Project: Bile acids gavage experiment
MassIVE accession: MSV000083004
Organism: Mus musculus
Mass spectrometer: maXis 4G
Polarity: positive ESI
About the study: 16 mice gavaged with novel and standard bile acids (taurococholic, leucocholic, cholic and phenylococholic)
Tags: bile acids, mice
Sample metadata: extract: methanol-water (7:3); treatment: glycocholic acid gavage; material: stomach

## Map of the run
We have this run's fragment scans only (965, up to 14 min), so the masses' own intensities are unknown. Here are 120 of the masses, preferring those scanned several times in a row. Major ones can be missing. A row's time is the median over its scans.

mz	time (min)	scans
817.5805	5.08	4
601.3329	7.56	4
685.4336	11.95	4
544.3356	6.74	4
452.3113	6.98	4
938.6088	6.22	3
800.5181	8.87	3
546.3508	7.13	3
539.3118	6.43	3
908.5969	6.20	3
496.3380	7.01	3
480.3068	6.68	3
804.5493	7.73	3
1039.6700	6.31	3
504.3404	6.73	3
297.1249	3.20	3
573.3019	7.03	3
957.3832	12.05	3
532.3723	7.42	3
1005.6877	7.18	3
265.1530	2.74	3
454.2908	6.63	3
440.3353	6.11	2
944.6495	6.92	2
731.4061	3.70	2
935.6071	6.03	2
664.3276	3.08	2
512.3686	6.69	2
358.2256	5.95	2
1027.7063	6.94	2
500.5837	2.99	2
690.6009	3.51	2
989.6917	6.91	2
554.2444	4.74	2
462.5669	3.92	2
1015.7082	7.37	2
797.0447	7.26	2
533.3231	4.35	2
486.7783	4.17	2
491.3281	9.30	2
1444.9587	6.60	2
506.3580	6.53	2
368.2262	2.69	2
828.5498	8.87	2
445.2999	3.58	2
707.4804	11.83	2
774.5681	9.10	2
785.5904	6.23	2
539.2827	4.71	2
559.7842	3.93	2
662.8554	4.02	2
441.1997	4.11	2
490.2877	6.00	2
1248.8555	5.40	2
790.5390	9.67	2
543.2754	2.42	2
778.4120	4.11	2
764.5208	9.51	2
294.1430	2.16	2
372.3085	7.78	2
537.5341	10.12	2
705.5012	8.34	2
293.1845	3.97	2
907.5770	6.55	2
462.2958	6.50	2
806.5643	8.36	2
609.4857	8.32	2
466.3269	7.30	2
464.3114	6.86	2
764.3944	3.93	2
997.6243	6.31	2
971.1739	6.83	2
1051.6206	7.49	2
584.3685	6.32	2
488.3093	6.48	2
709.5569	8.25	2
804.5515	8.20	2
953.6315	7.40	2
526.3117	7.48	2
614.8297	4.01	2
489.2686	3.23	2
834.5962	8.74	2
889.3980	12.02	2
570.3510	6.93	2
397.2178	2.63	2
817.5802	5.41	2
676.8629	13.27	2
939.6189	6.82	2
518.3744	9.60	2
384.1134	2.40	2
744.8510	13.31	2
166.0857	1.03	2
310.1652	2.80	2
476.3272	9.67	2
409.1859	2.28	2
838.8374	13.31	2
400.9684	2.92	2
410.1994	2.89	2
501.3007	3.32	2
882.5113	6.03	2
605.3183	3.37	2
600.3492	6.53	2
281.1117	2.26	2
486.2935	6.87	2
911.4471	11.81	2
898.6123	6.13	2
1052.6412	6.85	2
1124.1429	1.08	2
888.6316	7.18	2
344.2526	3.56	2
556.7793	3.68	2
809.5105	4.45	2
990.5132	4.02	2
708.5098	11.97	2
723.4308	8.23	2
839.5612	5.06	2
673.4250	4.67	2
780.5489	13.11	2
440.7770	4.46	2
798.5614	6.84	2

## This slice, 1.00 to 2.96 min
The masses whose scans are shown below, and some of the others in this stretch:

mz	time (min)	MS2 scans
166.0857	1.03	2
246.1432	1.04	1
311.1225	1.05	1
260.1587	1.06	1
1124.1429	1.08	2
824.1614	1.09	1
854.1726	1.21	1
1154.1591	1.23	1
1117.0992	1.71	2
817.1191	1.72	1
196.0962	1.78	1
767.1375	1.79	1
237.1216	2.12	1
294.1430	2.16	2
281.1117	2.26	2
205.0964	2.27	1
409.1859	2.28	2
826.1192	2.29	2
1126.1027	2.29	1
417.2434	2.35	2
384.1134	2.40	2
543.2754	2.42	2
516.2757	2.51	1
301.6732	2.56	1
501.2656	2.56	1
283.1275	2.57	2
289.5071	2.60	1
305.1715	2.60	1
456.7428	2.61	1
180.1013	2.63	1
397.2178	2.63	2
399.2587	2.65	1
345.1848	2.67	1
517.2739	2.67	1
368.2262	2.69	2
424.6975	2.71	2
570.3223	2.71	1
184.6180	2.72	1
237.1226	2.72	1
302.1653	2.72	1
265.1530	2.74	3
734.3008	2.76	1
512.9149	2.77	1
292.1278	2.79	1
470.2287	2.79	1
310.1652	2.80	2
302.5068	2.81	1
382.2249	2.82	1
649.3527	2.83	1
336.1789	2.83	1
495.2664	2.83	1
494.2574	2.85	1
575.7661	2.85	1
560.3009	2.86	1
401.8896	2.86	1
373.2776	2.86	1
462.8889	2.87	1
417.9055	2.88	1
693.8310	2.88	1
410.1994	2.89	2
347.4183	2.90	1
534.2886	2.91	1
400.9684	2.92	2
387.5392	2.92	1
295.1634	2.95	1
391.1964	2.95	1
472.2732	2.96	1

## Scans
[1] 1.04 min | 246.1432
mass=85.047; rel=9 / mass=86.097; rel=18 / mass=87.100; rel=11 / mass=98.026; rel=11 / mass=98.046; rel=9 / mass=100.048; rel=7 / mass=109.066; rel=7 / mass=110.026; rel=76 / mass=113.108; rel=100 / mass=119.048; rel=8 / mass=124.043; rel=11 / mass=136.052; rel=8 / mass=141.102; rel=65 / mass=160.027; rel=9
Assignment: Likely formula C10H19N3O4 ([M+H]+, ion C10H20N3O4+). (p = 0.93).
Peaks: 86.097: C5H12N+ | 109.066: C7H9O+ | 113.108: C6H13N2+ | 141.102: C7H13N2O+
Structure candidates for C10H19N3O4 [M+H]+, most likely first: Asn-Leu, CC(C)CC(NC(=O)C(N)CC(N)=O)C(=O)O: 0.31 | other: 0.69

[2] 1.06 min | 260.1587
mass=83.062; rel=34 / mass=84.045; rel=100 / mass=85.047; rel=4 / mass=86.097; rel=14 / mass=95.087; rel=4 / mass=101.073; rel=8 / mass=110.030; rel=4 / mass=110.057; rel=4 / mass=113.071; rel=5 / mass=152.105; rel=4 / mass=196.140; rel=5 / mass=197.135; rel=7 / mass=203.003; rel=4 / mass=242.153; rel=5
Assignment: Likely formula C11H21N3O4 ([M+H]+, ion C11H22N3O4+). (p = 0.96).
Peaks: 84.045: C4H6NO+ | 86.097: C5H12N+ | 95.087: C7H11+ | 113.071: C5H9N2O+
Structure candidates for C11H21N3O4 [M+H]+, most likely first: Gln-Leu, CC(C)CC(NC(=O)C(N)CCC(N)=O)C(=O)O: 0.08 | Gln-Ile, CCC(C)C(NC(=O)C(N)CCC(N)=O)C(=O)O: 0.03 | other: 0.89

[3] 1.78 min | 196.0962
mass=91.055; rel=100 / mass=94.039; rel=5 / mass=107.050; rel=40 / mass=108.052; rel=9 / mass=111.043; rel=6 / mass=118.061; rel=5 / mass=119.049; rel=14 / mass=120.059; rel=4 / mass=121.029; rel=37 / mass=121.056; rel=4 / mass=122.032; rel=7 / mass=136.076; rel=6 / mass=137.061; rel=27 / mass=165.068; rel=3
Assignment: Composition C10H14NO3+; not identified further. (p = 1.00).
Peaks: 91.055: C7H7+ | 107.050: C7H7O+ (C3H7NO2 lost) | 119.049: C8H7O+ (C2H7NO2 lost) | 121.029: C7H5O2+ (C3H9NO lost) | 136.076: C8H10NO+ (C2H4O2 lost) | 137.061: C8H9O2+ (C2H5NO lost)

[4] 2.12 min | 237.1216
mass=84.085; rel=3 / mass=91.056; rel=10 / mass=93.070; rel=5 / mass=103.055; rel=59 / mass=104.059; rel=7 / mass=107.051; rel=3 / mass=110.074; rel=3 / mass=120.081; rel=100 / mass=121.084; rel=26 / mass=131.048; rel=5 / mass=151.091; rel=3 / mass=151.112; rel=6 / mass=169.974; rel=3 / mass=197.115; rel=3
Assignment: Likely formula C12H16N2O3 ([M+H]+, ion C12H17N2O3+). (p = 0.95).
Peaks: 93.070: C7H9+ | 103.055: C8H7+ | 120.081: C8H10N+ | 151.112: C10H15O+ (C2H2N2O2 lost)

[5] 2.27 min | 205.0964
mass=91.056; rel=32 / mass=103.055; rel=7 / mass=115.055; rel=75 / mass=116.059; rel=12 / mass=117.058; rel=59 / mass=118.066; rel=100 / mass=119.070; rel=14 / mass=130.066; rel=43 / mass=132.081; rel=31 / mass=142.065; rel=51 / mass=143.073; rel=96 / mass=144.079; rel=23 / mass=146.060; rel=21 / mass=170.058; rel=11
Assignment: Composition C11H13N2O2+; not identified further. May be an in-source fragment. (p = 1.00).
Peaks: 103.055: C8H7+ | 115.055: C9H7+ (C2H6N2O2 lost) | 117.058: C8H7N+• | 118.066: C8H8N+ (C3H5NO2 lost) | 130.066: C9H8N+ (C2H5NO2 lost) | 132.081: C9H10N+ (C2H3NO2 lost) | 142.065: C10H8N+ (CH5NO2 lost) | 143.073: C10H9N+• | 146.060: C9H8NO+ (C2H5NO lost)

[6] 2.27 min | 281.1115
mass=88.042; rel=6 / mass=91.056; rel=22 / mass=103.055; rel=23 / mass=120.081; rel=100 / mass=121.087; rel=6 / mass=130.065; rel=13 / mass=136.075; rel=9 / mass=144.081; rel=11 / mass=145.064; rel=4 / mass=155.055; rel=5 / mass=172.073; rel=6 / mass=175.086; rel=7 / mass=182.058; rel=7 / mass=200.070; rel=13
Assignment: C13H16N2O5, [M+H]+: Asp-Phe or an isomer (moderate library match). NC(CC(=O)O)C(O)=NC(Cc1ccccc1)C(=O)O.
Peaks: 103.055: C8H7+ | 120.081: C8H10N+ | 130.065: C9H8N+ | 144.081: C10H10N+

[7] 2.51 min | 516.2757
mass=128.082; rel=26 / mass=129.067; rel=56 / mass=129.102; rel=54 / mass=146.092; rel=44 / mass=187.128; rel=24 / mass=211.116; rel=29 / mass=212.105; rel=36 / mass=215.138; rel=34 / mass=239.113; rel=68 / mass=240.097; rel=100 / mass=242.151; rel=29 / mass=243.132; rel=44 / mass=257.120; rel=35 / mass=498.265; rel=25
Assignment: Likely formula C21H37N7O8 ([M+H]+, ion C21H38N7O8+). (p = 0.92).
Peaks: 128.082: C5H10N3O+ | 129.067: C5H9N2O2+ | 129.102: C6H13N2O+ | 242.151: C11H20N3O3+ | 243.132: C6H19N4O6+ | 498.265: C21H36N7O7+ (H2O lost)
Structure candidates for C21H37N7O8 [M+H]+, most likely first: CC(C)CC(NC(=O)C(CCC(N)=O)NC(=O)C(CCC(N)=O)NC(=O)C(N)CCC(N)=O)C(=O)O (in silico): 0.09 | CCC(C)C(NC(=O)C(CCC(N)=O)NC(=O)C(CCC(N)=O)NC(=O)C(N)CCC(N)=O)C(=O)O (in silico): 0.07 | other: 0.84

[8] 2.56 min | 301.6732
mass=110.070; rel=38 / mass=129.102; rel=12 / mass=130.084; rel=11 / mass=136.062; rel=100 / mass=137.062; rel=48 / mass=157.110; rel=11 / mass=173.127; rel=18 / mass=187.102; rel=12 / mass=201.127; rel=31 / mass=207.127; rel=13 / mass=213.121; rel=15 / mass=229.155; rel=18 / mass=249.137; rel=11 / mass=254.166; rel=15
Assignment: Formula: undetermined. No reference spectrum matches.

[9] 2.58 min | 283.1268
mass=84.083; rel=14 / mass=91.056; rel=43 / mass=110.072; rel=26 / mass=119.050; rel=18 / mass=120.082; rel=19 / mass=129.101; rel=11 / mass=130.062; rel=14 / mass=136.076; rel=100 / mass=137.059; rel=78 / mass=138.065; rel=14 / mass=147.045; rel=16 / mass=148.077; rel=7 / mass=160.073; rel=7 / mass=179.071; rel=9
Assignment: Likely formula C13H18N2O5 ([M+H]+, ion C13H19N2O5+). A better scan would help confirm this. (p = 0.80).
Peaks: 119.050: C8H7O+ | 120.082: C8H10N+ | 136.076: C8H10NO+ | 137.059: C8H9O2+ | 147.045: C9H7O2+ | 148.077: C9H10NO+ | 179.071: C10H11O3+

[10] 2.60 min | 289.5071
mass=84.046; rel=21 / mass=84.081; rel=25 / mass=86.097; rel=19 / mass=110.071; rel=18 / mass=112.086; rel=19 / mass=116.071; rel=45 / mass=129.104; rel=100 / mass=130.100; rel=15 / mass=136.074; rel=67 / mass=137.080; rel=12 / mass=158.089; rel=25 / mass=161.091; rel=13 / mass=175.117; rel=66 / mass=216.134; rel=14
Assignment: Small ions: 86.097 C5H12N+, 84.081 C5H10N+. Formula: undetermined. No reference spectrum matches.

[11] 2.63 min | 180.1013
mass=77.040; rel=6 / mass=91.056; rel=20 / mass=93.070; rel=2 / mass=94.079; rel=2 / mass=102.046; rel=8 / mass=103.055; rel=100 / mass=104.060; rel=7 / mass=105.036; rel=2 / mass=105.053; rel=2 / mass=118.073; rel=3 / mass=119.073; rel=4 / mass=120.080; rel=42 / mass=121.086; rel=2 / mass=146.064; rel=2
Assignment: Likely formula C10H13NO2 ([M+H]+, ion C10H14NO2+). (p = 0.99).
Peaks: 77.040: C6H5+ | 103.055: C8H7+ (C2H7NO2 lost) | 120.080: C8H10N+ (C2H4O2 lost)
Structure candidates for C10H13NO2 [M+H]+, most likely first: Methyl l-phenylalaninate, COC(=O)C(N)Cc1ccccc1: 0.23 | N-(2-hydroxy-2-phenylethyl)acetamide, CC(=O)NCC(O)c1ccccc1: 0.03 | other: 0.74

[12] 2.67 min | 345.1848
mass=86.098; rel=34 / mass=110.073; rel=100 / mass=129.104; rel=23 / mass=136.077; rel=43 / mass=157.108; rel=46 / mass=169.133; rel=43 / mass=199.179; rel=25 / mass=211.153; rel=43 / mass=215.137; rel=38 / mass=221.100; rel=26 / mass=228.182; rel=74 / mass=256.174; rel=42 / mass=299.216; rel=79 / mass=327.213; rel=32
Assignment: Small ions: 136.077 C8H10NO+, 86.098 C5H12N+. Formula: undetermined. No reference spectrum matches.

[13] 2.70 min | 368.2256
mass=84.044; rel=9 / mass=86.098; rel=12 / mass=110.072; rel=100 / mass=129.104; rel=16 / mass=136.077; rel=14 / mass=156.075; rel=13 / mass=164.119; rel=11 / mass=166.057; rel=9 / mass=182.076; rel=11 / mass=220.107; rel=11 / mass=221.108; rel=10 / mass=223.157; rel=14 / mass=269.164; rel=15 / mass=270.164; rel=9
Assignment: Tentative composition C17H30N5O4+. (p = 0.59).
Peaks: 84.044: C4H6NO+ | 110.072: C5H8N3+ | 164.119: C9H14N3+ | 220.107: C11H14N3O2+ | 221.108: C15H13N2+ | 223.157: C11H19N4O+
Structure candidates for C17H29N5O4 [M+H]+, most likely first: CCC(C)C(NC(=O)C(N)Cc1cnc[nH]1)C(=O)NC(C(=O)O)C(C)C: 0.08 | CC(C)CC(N)C(=O)NC(Cc1cnc[nH]1)C(=O)NC(C(=O)O)C(C)C: 0.07 | CC(C)CC(NC(=O)C(N)Cc1cnc[nH]1)C(=O)NC(C(=O)O)C(C)C: 0.05 | other: 0.80

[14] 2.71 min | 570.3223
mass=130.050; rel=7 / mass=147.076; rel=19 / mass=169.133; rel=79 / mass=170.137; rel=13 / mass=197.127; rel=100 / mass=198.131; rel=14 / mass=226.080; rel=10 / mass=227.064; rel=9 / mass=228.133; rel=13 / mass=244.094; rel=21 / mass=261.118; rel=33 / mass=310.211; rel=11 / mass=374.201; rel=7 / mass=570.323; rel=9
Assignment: Likely formula C25H43N7O8 ([M+H]+, ion C25H44N7O8+). (p = 0.96). Class: Polypeptides.
Peaks: 130.050: C5H8NO3+ | 147.076: C5H11N2O3+ | 197.127: C8H15N5O+• | 228.133: C8H16N6O2+• | 261.118: C7H15N7O4+• | 374.201: C10H28N7O8+ | 570.323: precursor

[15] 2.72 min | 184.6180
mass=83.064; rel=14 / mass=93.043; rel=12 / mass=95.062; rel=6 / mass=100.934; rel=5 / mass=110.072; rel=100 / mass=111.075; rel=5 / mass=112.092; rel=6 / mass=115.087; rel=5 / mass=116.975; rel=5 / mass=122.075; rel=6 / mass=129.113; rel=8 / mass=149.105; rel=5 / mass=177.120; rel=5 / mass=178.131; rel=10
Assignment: Formula: undetermined. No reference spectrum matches.

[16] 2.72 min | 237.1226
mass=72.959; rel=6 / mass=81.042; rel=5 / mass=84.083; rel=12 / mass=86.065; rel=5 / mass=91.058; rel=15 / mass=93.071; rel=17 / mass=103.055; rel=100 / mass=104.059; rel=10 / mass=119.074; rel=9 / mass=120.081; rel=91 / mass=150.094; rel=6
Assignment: Likely formula C12H16N2O3 ([M+H]+, ion C12H17N2O3+). (p = 0.94). Class: Carboxylic acids and derivatives.
Peaks: 103.055: C8H7+ | 120.081: C8H10N+

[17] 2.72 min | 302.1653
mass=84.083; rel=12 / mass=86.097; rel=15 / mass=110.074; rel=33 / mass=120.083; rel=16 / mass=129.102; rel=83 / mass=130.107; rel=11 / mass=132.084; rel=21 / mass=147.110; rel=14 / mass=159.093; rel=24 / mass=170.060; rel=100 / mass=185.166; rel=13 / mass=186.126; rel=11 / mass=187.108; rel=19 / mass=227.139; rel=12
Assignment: Small ions: 86.097 C5H12N+. Formula candidates: C17H21FN3O+ 0.09. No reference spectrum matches.

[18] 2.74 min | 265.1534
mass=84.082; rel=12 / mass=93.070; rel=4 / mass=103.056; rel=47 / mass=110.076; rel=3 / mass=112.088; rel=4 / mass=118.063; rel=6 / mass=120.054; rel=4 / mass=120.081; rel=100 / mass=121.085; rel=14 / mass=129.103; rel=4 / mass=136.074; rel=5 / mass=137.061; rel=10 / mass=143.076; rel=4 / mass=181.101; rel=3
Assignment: [M+H]+ of C14H20N2O3; a weak lead is Phenylalanylvaline, CC(C)C(NC(=O)C(N)Cc1ccccc1)C(=O)O or something close to it. (p = 0.63).
Peaks: 120.081: C8H10N+ | 129.103: C6H13N2O+ | 137.061: C8H9O2+

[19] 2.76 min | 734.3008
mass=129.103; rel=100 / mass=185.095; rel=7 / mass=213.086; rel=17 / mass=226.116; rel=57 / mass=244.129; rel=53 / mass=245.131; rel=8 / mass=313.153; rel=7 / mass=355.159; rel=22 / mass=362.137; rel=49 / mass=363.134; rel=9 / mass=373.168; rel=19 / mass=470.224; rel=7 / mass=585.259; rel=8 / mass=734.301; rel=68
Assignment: Likely formula C29H47N7O13S ([M+H]+, ion C29H48N7O13S+). (p = 0.93).
Peaks: 129.103: C6H13N2O+ | 244.129: C10H18N3O4+ | 734.301: precursor

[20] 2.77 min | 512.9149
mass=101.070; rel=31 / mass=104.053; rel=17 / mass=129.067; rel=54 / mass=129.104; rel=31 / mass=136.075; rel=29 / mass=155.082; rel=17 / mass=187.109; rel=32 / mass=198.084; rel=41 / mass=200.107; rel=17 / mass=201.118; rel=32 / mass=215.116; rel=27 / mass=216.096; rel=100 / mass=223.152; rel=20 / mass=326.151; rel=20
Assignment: Small ions: 101.070 C4H9N2O+. Formula: undetermined. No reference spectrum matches.

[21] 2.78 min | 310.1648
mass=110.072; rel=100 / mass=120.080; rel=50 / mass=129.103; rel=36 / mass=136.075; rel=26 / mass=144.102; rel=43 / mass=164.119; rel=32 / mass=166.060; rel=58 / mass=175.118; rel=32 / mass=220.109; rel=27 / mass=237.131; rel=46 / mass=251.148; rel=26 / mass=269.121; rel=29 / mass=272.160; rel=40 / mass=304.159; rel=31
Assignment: Small ions: 129.103 C6H13N2O+. Formula: undetermined. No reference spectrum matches.

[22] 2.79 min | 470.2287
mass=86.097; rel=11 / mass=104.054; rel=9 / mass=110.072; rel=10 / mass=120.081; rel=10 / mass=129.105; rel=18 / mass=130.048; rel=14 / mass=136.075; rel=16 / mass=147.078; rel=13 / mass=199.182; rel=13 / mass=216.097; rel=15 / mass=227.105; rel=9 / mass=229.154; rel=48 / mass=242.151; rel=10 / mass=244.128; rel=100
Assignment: Small ions: 120.081 C8H10N+, 86.097 C5H12N+. Formula: undetermined. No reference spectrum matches.

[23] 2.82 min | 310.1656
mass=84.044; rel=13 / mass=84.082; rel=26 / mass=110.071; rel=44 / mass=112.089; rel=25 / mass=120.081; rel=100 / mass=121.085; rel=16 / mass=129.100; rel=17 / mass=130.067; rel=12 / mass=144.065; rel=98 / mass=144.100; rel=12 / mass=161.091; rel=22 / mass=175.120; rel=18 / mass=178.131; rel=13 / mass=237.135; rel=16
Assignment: Small ions: 161.091 C6H13N2O3+, 144.065 C6H10NO3+, 120.081 C8H10N+, 84.082 C5H10N+, 84.044 C4H6NO+. Formula: undetermined. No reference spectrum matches.

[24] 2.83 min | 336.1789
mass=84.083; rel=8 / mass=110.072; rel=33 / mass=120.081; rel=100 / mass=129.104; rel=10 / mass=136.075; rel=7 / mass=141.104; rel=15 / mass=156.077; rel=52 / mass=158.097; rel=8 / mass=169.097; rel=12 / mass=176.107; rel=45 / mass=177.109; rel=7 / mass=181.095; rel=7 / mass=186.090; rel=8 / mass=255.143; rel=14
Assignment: Tentative composition C18H26NO5+. A better scan would help confirm this. (p = 0.69).
Peaks: 120.081: C8H10N+ | 158.097: C11H12N+ | 176.107: C11H14NO+

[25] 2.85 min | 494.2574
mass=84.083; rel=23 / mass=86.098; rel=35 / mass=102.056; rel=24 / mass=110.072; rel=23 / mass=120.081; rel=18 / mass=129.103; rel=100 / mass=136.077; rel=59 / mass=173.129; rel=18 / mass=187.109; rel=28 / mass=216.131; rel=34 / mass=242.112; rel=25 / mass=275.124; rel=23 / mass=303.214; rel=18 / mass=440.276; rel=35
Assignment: Small ions: 136.077 C8H10NO+, 129.103 C6H13N2O+, 120.081 C8H10N+, 102.056 C4H8NO2+. Formula: undetermined. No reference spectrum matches.

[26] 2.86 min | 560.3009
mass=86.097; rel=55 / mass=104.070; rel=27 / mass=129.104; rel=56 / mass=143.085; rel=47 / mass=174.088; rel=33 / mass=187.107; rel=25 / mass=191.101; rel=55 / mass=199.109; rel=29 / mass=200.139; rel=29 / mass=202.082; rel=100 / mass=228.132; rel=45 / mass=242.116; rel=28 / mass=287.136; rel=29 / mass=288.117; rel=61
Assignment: Small ions: 104.070 C4H10NO2+, 86.097 C5H12N+. Formula: undetermined. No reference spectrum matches.

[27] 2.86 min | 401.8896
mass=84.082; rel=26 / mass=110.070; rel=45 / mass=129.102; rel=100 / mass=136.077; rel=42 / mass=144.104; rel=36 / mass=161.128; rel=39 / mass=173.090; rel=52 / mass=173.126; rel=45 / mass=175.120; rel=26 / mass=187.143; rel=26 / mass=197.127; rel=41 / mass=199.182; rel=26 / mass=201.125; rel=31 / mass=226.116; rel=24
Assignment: Small ions: 136.077 C8H10NO+. Formula: undetermined. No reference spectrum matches.

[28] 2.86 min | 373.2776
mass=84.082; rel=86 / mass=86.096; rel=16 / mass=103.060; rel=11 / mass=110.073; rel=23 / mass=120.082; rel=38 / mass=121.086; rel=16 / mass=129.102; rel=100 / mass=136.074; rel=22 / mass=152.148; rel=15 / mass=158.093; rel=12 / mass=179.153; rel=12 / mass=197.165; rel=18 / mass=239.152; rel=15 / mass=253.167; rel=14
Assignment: Tentative composition C18H37N4O4+. A better scan would help confirm this. (p = 0.74).
Peaks: 86.096: C5H12N+ | 129.102: C6H13N2O+ | 158.093: C6H12N3O2+ | 179.153: C11H19N2+ | 197.165: C11H21N2O+ | 239.152: C13H21NO3+• | 253.167: C14H23NO3+•
Structure candidates for C18H36N4O4 [M+H]+, most likely first: Lys-Ile-Ile, CCC(C)C(NC(=O)C(NC(=O)C(N)CCCCN)C(C)CC)C(=O)O: 0.10 | Lys-Leu-Leu, CC(C)CC(NC(=O)C(CC(C)C)NC(=O)C(N)CCCCN)C(=O)O: 0.08 | Ile-Lys-Ile, CCC(C)C(N)C(=O)NC(CCCCN)C(=O)NC(C(=O)O)C(C)CC: 0.07 | Lys-Ile-Leu, CCC(C)C(NC(=O)C(N)CCCCN)C(=O)NC(CC(C)C)C(=O)O: 0.05 | other: 0.70

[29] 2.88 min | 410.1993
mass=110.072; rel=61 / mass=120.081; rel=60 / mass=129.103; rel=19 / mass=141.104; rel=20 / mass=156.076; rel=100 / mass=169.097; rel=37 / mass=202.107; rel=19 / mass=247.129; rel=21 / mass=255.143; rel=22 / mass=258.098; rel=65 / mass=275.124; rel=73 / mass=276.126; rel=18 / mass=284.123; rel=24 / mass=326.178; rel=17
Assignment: Small ions: 156.076 C6H10N3O2+, 141.104 C7H13N2O+, 129.103 C6H13N2O+, 120.081 C8H10N+. Formula: undetermined. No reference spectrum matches.

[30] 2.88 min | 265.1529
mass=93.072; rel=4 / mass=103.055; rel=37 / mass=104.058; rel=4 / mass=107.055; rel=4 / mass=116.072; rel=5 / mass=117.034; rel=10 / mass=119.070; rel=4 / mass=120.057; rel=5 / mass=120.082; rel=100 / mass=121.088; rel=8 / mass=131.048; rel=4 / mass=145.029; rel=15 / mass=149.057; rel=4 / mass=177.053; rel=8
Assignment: [M+H]+ of C14H20N2O3; a weak lead is Phenylalanylvaline, CC(C)C(NC(=O)C(N)Cc1ccccc1)C(=O)O or something close to it. (p = 0.62).
Peaks: 103.055: C8H7+ | 117.034: C8H5O+ | 120.082: C8H10N+ | 145.029: C9H5O2+

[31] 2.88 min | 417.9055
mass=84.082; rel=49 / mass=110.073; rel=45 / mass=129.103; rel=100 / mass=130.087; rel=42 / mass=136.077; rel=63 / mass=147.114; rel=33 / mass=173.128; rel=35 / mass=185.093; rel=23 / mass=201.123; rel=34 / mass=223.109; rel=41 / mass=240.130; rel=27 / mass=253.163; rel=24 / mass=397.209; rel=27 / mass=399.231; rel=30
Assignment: Formula: undetermined. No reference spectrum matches.

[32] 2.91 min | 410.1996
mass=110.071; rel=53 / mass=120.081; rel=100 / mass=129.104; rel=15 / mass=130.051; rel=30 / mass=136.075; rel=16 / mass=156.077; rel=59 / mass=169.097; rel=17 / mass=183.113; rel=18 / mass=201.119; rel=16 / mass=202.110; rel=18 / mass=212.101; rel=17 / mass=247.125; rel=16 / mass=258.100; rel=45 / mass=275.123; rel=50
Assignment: Small ions: 156.077 C6H10N3O2+, 130.051 C5H8NO3+, 120.081 C8H10N+, 110.071 C5H8N3+. Formula: undetermined. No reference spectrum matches.

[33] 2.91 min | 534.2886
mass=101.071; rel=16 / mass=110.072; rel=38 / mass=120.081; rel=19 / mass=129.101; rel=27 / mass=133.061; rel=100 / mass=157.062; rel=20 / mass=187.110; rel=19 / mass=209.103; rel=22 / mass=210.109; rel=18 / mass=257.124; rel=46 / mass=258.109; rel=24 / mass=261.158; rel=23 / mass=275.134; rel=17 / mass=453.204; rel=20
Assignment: Small ions: 120.081 C8H10N+, 101.071 C4H9N2O+. Formula: undetermined. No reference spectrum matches.

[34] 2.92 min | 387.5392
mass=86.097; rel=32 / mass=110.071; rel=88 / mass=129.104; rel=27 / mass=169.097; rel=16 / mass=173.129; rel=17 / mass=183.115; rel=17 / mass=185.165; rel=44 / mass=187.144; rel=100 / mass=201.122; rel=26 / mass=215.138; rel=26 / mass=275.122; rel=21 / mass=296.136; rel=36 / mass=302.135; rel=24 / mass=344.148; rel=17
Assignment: Small ions: 86.097 C5H12N+. Formula: undetermined. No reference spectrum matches.

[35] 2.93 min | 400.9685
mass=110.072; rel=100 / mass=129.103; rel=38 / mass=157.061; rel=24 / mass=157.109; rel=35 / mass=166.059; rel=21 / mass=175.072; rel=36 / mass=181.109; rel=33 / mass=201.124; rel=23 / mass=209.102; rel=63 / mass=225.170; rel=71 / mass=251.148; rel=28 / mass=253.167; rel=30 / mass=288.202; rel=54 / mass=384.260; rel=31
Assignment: Small ions: 157.061 C6H9N2O3+, 129.103 C6H13N2O+. Formula: undetermined. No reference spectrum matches.

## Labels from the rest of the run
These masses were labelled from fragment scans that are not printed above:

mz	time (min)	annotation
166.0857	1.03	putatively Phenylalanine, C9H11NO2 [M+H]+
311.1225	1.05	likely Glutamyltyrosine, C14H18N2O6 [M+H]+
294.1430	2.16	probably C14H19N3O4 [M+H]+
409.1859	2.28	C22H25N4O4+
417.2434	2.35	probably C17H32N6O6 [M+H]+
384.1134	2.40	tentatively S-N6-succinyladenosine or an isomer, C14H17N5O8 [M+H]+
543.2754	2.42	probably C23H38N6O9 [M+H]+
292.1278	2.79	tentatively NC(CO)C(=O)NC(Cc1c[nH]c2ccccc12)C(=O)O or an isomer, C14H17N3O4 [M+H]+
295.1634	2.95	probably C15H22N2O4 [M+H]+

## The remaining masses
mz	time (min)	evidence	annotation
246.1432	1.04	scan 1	probably C10H19N3O4 [M+H]+
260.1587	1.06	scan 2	probably C11H21N3O4 [M+H]+
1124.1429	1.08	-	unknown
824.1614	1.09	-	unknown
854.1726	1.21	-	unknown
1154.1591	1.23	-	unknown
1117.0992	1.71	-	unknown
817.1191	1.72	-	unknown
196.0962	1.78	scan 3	C10H14NO3+
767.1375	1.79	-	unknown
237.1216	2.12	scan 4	probably C12H16N2O3 [M+H]+
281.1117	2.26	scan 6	tentatively Asp-Phe or an isomer, C13H16N2O5 [M+H]+
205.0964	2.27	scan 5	C11H13N2O2+
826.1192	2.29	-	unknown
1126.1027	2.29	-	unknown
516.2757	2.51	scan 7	probably C21H37N7O8 [M+H]+
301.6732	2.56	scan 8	unknown
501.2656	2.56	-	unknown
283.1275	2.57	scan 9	probably C13H18N2O5 [M+H]+
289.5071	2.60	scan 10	unknown
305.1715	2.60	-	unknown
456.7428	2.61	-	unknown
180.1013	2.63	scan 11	probably C10H13NO2 [M+H]+
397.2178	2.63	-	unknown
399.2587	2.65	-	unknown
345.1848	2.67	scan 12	unknown
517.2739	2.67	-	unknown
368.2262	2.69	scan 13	tentatively C17H30N5O4+
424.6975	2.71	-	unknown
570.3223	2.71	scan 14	probably C25H43N7O8 [M+H]+
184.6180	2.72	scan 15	unknown
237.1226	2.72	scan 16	probably C12H16N2O3 [M+H]+
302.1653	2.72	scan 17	unknown
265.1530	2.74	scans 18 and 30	tentatively Phenylalanylvaline or an isomer, C14H20N2O3 [M+H]+
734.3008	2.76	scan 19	probably C29H47N7O13S [M+H]+
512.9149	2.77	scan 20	unknown
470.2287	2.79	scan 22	unknown
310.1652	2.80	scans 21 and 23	unknown
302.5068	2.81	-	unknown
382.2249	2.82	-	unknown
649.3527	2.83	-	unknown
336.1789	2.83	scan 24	tentatively C18H26NO5+
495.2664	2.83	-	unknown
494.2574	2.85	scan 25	unknown
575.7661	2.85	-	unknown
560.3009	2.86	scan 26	unknown
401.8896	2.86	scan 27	unknown
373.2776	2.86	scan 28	tentatively C18H37N4O4+
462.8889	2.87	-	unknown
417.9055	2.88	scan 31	unknown
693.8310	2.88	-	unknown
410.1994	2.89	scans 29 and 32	unknown
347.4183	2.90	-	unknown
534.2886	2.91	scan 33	unknown
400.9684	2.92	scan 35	unknown
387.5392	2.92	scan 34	unknown
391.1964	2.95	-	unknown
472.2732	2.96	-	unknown